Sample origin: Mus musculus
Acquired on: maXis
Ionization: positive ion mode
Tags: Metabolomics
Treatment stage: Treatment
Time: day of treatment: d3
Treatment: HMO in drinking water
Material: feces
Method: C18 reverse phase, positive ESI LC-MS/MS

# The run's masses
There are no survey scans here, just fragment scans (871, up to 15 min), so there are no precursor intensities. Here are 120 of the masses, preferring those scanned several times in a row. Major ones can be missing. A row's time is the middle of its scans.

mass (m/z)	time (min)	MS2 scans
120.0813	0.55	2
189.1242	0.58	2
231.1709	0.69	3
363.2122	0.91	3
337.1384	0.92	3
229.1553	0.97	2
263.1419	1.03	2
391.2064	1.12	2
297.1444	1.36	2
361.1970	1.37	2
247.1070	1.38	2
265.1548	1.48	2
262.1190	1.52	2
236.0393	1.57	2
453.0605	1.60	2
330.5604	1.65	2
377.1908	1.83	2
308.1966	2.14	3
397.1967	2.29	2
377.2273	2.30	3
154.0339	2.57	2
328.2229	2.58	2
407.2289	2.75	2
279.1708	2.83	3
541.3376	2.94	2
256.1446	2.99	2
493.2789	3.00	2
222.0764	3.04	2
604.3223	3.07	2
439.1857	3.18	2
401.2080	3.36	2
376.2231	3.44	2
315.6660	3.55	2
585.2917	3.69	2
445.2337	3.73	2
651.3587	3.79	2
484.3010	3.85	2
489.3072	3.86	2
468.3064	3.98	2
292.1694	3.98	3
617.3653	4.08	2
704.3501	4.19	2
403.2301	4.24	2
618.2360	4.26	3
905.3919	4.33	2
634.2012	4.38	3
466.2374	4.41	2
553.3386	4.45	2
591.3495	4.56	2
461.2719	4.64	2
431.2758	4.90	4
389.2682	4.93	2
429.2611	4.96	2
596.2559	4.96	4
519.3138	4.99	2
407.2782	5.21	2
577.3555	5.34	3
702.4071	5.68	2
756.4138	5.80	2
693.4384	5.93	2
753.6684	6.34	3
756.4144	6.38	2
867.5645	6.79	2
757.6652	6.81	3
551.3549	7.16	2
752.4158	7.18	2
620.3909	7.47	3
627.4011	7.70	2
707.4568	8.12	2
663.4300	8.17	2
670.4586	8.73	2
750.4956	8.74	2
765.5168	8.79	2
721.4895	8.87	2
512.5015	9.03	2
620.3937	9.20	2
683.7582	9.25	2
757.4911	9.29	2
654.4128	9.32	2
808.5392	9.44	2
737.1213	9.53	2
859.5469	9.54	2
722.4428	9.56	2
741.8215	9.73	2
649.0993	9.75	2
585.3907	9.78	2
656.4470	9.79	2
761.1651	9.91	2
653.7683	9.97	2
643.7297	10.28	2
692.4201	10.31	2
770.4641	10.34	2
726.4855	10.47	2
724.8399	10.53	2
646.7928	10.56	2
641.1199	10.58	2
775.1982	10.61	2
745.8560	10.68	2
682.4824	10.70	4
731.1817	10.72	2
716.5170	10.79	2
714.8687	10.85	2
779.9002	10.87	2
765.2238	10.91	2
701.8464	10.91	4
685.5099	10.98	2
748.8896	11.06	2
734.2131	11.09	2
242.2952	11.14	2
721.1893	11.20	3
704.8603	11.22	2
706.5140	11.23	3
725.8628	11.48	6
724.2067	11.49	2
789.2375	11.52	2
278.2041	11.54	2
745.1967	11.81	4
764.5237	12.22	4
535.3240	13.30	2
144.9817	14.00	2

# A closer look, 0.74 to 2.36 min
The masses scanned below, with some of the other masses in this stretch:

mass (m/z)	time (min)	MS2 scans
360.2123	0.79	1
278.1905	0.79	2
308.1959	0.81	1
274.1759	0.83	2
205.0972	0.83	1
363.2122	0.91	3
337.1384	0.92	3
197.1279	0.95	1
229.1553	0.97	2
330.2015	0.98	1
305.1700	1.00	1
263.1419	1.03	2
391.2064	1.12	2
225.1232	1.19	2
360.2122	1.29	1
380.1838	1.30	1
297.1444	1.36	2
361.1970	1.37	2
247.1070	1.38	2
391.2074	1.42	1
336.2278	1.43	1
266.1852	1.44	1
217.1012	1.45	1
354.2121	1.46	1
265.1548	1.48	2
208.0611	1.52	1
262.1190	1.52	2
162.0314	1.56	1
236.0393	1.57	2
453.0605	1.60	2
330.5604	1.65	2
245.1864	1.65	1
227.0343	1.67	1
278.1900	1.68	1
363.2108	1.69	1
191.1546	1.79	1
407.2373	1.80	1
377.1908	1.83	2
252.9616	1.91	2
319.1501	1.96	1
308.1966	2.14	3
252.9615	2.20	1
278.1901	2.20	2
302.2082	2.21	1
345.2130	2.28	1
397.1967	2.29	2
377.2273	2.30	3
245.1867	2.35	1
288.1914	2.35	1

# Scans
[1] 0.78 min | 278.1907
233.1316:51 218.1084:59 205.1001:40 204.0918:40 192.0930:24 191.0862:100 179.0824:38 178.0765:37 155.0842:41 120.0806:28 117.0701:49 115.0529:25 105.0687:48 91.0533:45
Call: Ion formula C20H24N+; adduct and structure open. (p = 1.00). Likely class: Dibenzocycloheptenes.
Assigned peaks: 233.1316 = C18H17+ loss of C2H7N; 218.1084 = C17H14+•; 205.1001 = C16H13+ loss of C4H11N; 204.0918 = C16H12+•; 192.0930 = C15H12+•; 191.0862 = C15H11+ loss of C5H13N; 178.0765 = C14H10+•; 155.0842 = C12H11+ loss of C8H13N; 120.0806 = C8H10N+ loss of C12H14; 117.0701 = C9H9+ loss of C11H15N; 105.0687 = C8H9+ loss of C12H15N; 91.0533 = C7H7+ loss of C13H17N

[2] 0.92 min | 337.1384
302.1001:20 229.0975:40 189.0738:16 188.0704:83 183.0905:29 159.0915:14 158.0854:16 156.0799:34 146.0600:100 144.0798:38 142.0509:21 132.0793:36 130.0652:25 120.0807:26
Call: Ion C16H21N2O6+, likely [M+H]+ of C16H20N2O6; structure open. (p = 0.95).
Possible structures for C16H20N2O6 [M+H]+ (probability): NC(Cc1cn(C2OCC(O)C(O)C2O)c2ccccc12)C(=O)O 0.11; NC(Cc1cn(C2OC(CO)C(O)C2O)c2ccccc12)C(=O)O (in silico) 0.09; O=C(O)C1Cc2c([nH]c3ccccc23)C(C(O)C(O)C(O)CO)N1 0.08; NC(Cc1c(C2OCC(O)C(O)C2O)[nH]c2ccccc12)C(=O)O 0.07; not listed 0.65
Assigned peaks: 302.1001 = C16H16NO5+ loss of H2O + NH3; 229.0975 = C13H13N2O2+ loss of C3H8O4; 188.0704 = C11H10NO2+ loss of C5H11NO4; 183.0905 = C12H11N2+ loss of C4H10O6; 159.0915 = C10H11N2+ loss of C6H10O6; 156.0799 = C11H10N+ loss of C5H11NO6; 146.0600 = C9H8NO+ loss of C7H13NO5; 144.0798 = C10H10N+ loss of C6H11NO6; 130.0652 = C9H8N+; 120.0807 = C8H10N+

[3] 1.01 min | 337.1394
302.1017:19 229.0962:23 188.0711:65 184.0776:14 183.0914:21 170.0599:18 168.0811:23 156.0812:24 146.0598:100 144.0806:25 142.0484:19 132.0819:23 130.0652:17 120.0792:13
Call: Level 3: related to the [M+H]+ ion of 1-beta-D-Glucopyranosyl-L-tryptophan, NC(Cc1cn(C2OC(CO)C(O)C(O)C2O)c2ccccc12)C(=O)O, with -CH2O (-30.0106 Da). So [M+H]+ of C16H20N2O6. The formula is firmer than the structure.
Assigned peaks: 302.1017 = C16H16NO5+ loss of H2O + NH3; 229.0962 = C13H13N2O2+ loss of C3H8O4; 188.0711 = C11H10NO2+ loss of C5H11NO4; 183.0914 = C12H11N2+ loss of C4H10O6; 170.0599 = C11H8NO+ loss of C5H13NO5; 168.0811 = C12H10N+ loss of C4H11NO6; 156.0812 = C11H10N+ loss of C5H11NO6; 146.0598 = C9H8NO+ loss of C7H13NO5; 144.0806 = C10H10N+ loss of C6H11NO6; 130.0652 = C9H8N+

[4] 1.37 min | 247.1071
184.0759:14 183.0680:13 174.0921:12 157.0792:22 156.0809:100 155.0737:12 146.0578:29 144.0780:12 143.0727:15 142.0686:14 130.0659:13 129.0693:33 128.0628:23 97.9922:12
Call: Ion formula C13H15N2O3+; adduct and structure open. (p = 0.98).
Assigned peaks: 184.0759 = C12H10NO+ loss of CH5NO2; 183.0680 = C12H9NO+•; 156.0809 = C11H10N+ loss of C2H5NO3; 143.0727 = C10H9N+•; 129.0693 = C10H9+ loss of C3H6N2O3

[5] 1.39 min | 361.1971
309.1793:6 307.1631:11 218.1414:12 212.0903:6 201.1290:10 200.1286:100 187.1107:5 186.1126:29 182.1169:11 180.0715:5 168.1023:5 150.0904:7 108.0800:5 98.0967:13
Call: Ion formula C16H29N2O7+; adduct and structure open. (p = 0.93).
Assigned peaks: 307.1631 = C16H23N2O4+ loss of 3 H2O; 218.1414 = C13H18N2O+•; 212.0903 = C10H14NO4+ loss of C6H15NO3; 200.1286 = C10H18NO3+ loss of C6H11NO4; 187.1107 = C13H15O+; 186.1126 = C9H16NO3+ loss of C7H13NO4; 182.1169 = C10H16NO2+ loss of C6H13NO5; 168.1023 = C9H14NO2+ loss of C7H15NO5; 150.0904 = C9H12NO+; 108.0800 = C7H10N+; 98.0967 = C6H12N+

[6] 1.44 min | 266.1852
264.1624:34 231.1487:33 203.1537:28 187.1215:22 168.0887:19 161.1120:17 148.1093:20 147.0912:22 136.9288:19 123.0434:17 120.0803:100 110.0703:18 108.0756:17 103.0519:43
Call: Precursor loses H2O + NH3 to 231.1487. Fragments with one fitting formula: 147.0912 C9H11N2+, 120.0803 C8H10N+, 110.0703 C5H8N3+. Possible markers: 120.0803 (phenylalanine immonium), 110.0703 (histidine immonium).

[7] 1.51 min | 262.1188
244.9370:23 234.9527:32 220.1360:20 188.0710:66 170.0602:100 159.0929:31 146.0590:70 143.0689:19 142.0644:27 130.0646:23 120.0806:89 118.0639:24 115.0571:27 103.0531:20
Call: Ion C13H16N3O3+, likely [M+H]+ of C13H15N3O3; structure open. (p = 0.80). Likely class: Carboxylic acids and derivatives.
Possible structures for C13H15N3O3 [M+H]+ (probability): Glycyl-tryptophan, NCC(=O)NC(Cc1c[nH]c2ccccc12)C(=O)O 0.49; not listed 0.51
Assigned peaks: 188.0710 = C11H10NO2+ loss of C2H6N2O; 170.0602 = C11H8NO+ loss of C2H8N2O2; 146.0590 = C9H8NO+ loss of C4H8N2O2; 142.0644 = C10H8N+ loss of C3H8N2O3; 130.0646 = C9H8N+ loss of C4H8N2O3; 120.0806 = C8H10N+ loss of C5H6N2O3; 118.0639 = C8H8N+ loss of C5H8N2O3; 103.0531 = C8H7+ loss of C5H9N3O3

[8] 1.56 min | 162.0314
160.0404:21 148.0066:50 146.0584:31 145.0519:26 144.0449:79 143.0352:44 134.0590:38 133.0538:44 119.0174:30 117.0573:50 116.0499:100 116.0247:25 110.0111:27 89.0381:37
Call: Precursor loses CH2O2 to 116.0247. Fragments with one fitting formula: 89.0381 C7H5+.

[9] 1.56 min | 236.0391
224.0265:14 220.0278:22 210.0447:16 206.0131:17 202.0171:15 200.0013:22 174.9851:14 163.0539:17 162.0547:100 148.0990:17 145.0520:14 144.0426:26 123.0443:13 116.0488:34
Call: Fragments with one fitting formula: 123.0443 C7H7O2+.

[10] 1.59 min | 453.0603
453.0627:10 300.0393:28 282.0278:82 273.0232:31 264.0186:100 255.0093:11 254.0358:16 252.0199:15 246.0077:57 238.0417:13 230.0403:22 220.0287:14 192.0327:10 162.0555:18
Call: Candidate ion formulas, none certain: C18H17N2O10S+, score 0.40.

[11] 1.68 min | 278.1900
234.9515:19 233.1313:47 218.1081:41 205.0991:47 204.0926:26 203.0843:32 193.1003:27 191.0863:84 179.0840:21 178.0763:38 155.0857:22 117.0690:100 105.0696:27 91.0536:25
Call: Ion formula C20H24N+; adduct and structure open.

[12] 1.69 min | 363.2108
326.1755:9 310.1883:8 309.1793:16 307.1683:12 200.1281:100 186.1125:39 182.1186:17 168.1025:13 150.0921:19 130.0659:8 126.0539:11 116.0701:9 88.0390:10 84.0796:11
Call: Tentative composition C16H31N2O7+. A better scan would help confirm this. (p = 0.73).
Assigned peaks: 309.1793 = C16H25N2O4+ loss of 3 H2O; 200.1281 = C10H18NO3+ loss of C6H13NO4; 186.1125 = C9H16NO3+ loss of C7H15NO4; 168.1025 = C9H14NO2+ loss of C7H17NO5; 126.0539 = C6H8NO2+; 116.0701 = C5H10NO2+; 88.0390 = C3H6NO2+; 84.0796 = C5H10N+

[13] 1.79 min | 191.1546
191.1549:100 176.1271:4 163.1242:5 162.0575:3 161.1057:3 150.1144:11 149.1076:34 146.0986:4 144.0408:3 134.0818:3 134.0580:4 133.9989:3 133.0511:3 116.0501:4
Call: Ion C12H19N2+, likely [M+H]+ of C12H18N2; structure open. (p = 0.75).
Assigned peaks: 191.1549 = C12H19N2+ (precursor); 150.1144 = C9H14N2+•; 149.1076 = C9H13N2+ loss of C3H6

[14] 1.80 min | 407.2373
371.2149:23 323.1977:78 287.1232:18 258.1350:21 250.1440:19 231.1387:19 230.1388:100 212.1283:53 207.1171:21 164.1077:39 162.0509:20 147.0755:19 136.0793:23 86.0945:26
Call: Precursor loses 2 H2O to 371.2149. Fragments with one fitting formula: 147.0755 C5H11N2O3+.

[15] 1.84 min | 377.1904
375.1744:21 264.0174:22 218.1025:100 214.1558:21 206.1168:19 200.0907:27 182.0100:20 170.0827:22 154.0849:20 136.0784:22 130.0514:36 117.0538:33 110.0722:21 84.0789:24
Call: Fragments with one fitting formula: 117.0538 C5H9O3+.

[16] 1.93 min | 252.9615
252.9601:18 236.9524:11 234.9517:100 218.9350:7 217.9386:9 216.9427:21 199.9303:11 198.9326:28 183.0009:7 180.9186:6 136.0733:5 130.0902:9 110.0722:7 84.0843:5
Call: Likely inorganic or metal-containing ion. A better scan would help confirm this. (p = 0.75)

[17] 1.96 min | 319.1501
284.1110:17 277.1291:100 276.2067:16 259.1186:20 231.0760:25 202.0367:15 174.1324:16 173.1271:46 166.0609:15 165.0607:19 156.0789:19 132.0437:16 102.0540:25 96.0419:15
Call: Tentative composition C14H19N6O3+. A better scan would help confirm this.

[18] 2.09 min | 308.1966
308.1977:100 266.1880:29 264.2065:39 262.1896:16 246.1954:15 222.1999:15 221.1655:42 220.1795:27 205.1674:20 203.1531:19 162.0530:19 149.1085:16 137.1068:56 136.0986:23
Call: Tentative composition C16H26N3O3+. (p = 0.55).
Assigned peaks: 308.1977 = C16H26N3O3+ (precursor); 264.2065 = C15H26N3O+ loss of CO2; 262.1896 = C15H24N3O+ loss of CH2O2; 246.1954 = C15H24N3+ loss of CH2O3; 221.1655 = C13H21N2O+ loss of C3H5NO2; 220.1795 = C13H22N3+ loss of C3H4O3; 203.1531 = C13H19N2+ loss of C3H7NO3; 137.1068 = C8H13N2+ loss of C8H13NO3; 136.0986 = C8H12N2+•

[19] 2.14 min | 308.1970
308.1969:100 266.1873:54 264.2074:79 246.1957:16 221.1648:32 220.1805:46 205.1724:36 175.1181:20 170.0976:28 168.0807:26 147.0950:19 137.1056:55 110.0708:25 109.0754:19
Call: Ion C16H26N3O3+, likely [M+H]+ of C16H25N3O3; structure open.

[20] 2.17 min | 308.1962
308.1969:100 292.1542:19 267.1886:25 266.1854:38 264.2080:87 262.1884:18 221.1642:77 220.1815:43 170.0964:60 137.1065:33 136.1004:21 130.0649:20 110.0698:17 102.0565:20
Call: Ion C16H26N3O3+, likely [M+H]+ of C16H25N3O3; structure open. A better scan would help confirm this. (p = 0.72).
Assigned peaks: 308.1969 = C16H26N3O3+ (precursor); 266.1854 = C14H24N3O2+ loss of C2H2O; 264.2080 = C15H26N3O+ loss of CO2; 221.1642 = C13H21N2O+ loss of C3H5NO2; 137.1065 = C8H13N2+ loss of C8H13NO3; 130.0649 = C9H8N+ loss of C7H18N2O3

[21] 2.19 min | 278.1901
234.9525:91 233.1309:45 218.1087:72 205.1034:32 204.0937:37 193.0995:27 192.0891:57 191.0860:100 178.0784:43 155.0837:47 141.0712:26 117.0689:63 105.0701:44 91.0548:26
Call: Ion formula C20H24N+; adduct and structure open. Some main peaks are unassigned, so the spectrum may be mixed.

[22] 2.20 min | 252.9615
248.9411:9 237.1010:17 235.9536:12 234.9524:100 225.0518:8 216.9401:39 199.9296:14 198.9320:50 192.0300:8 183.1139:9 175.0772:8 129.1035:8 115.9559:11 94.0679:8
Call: Likely inorganic or metal-containing ion. A better scan would help confirm this. (p = 0.76)

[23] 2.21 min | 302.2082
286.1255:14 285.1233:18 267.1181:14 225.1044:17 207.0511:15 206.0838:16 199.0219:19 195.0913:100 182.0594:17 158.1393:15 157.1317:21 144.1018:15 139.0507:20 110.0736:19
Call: Fragments with one fitting formula: 158.1393 C6H16N5+, 144.1018 C7H14NO2+.

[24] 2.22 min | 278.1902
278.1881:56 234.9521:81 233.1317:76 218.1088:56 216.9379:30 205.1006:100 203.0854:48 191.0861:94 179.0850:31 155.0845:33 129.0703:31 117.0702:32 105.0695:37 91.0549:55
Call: Ion formula C20H24N+; adduct and structure open.

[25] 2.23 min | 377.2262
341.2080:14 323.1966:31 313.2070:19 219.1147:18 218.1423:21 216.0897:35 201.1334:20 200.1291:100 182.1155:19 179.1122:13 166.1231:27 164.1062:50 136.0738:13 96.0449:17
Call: Tentative composition C17H33N2O7+. A better scan would help confirm this.

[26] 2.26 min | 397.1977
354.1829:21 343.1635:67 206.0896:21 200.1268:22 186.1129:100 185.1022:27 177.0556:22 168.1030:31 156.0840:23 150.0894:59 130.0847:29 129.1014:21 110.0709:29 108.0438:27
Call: Precursor loses 3 H2O to 343.1635. Fragments with one fitting formula: 110.0709 C5H8N3+. Possible markers: 110.0709 (histidine immonium).

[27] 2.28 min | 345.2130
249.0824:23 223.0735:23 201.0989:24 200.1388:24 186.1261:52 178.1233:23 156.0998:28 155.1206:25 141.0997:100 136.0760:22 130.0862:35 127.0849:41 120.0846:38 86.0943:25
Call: Ion formula C15H29N4O5+; adduct and structure open. A better scan would help confirm this.

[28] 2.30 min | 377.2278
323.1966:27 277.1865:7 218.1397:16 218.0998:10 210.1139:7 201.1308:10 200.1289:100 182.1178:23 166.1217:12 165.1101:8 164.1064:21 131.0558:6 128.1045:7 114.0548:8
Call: Tentative composition C17H33N2O7+. A better scan would help confirm this.

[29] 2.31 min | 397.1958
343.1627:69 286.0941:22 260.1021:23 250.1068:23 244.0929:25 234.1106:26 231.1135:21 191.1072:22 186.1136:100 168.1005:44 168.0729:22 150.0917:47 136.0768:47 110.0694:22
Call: Precursor loses 3 H2O to 343.1627. Fragments with one fitting formula: 150.0917 C9H12NO+.

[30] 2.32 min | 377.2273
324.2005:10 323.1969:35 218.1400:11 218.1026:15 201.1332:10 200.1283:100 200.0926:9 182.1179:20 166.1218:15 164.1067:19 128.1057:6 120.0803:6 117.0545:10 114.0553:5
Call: Ion C17H33N2O7+, likely [M+H]+ of C17H32N2O7; structure open. (p = 0.79).
Assigned peaks: 323.1969 = C17H27N2O4+ loss of 3 H2O; 218.1026 = C9H16NO5+ loss of C8H17NO2; 200.1283 = C10H18NO3+ loss of C7H15NO4; 182.1179 = C10H16NO2+ loss of C7H17NO5; 166.1218 = C10H16NO+; 164.1067 = C10H14NO+; 120.0803 = C8H10N+; 117.0545 = C5H9O3+; 114.0553 = C5H8NO2+

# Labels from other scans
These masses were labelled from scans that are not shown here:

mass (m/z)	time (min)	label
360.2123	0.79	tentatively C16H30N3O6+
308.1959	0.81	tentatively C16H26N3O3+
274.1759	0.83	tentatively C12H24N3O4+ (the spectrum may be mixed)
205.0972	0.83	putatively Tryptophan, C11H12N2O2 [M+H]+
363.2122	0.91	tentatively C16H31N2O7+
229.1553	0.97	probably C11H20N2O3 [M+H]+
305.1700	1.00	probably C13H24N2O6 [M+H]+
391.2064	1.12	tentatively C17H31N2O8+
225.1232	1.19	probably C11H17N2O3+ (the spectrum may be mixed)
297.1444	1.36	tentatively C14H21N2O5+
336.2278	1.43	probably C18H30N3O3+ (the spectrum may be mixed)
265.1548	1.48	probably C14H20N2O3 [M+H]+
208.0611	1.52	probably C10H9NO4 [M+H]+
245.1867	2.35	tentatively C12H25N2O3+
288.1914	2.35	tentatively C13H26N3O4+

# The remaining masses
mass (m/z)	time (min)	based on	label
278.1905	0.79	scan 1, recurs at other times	C20H24N+ (perhaps background, or a peak's tail)
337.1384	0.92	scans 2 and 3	probably C16H20N2O6 [M+H]+
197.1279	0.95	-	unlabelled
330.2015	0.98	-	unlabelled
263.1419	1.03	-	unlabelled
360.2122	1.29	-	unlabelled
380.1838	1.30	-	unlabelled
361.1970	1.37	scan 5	C16H29N2O7+
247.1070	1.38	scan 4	C13H15N2O3+
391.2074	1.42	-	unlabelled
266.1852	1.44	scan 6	unlabelled
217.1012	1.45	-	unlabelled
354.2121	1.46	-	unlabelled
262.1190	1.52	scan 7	probably C13H15N3O3 [M+H]+
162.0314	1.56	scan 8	unlabelled
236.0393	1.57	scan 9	unlabelled
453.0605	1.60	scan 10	unlabelled
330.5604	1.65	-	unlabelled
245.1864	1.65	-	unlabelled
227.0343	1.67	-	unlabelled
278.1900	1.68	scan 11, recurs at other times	probably C20H24N+ (perhaps background, or a peak's tail)
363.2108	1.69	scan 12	tentatively C16H31N2O7+
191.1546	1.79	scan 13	probably C12H18N2 [M+H]+
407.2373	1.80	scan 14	unlabelled
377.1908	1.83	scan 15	unlabelled
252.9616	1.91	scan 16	probably an inorganic or metal-containing ion
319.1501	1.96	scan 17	tentatively C14H19N6O3+
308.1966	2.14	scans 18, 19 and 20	probably C16H25N3O3 [M+H]+
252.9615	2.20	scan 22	probably an inorganic or metal-containing ion
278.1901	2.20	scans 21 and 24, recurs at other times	probably C20H24N+ (the spectrum may be mixed) (perhaps background, or a peak's tail)
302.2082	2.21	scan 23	unlabelled
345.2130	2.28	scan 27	probably C15H29N4O5+
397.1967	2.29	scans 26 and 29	unlabelled
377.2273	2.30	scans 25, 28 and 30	probably C17H32N2O7 [M+H]+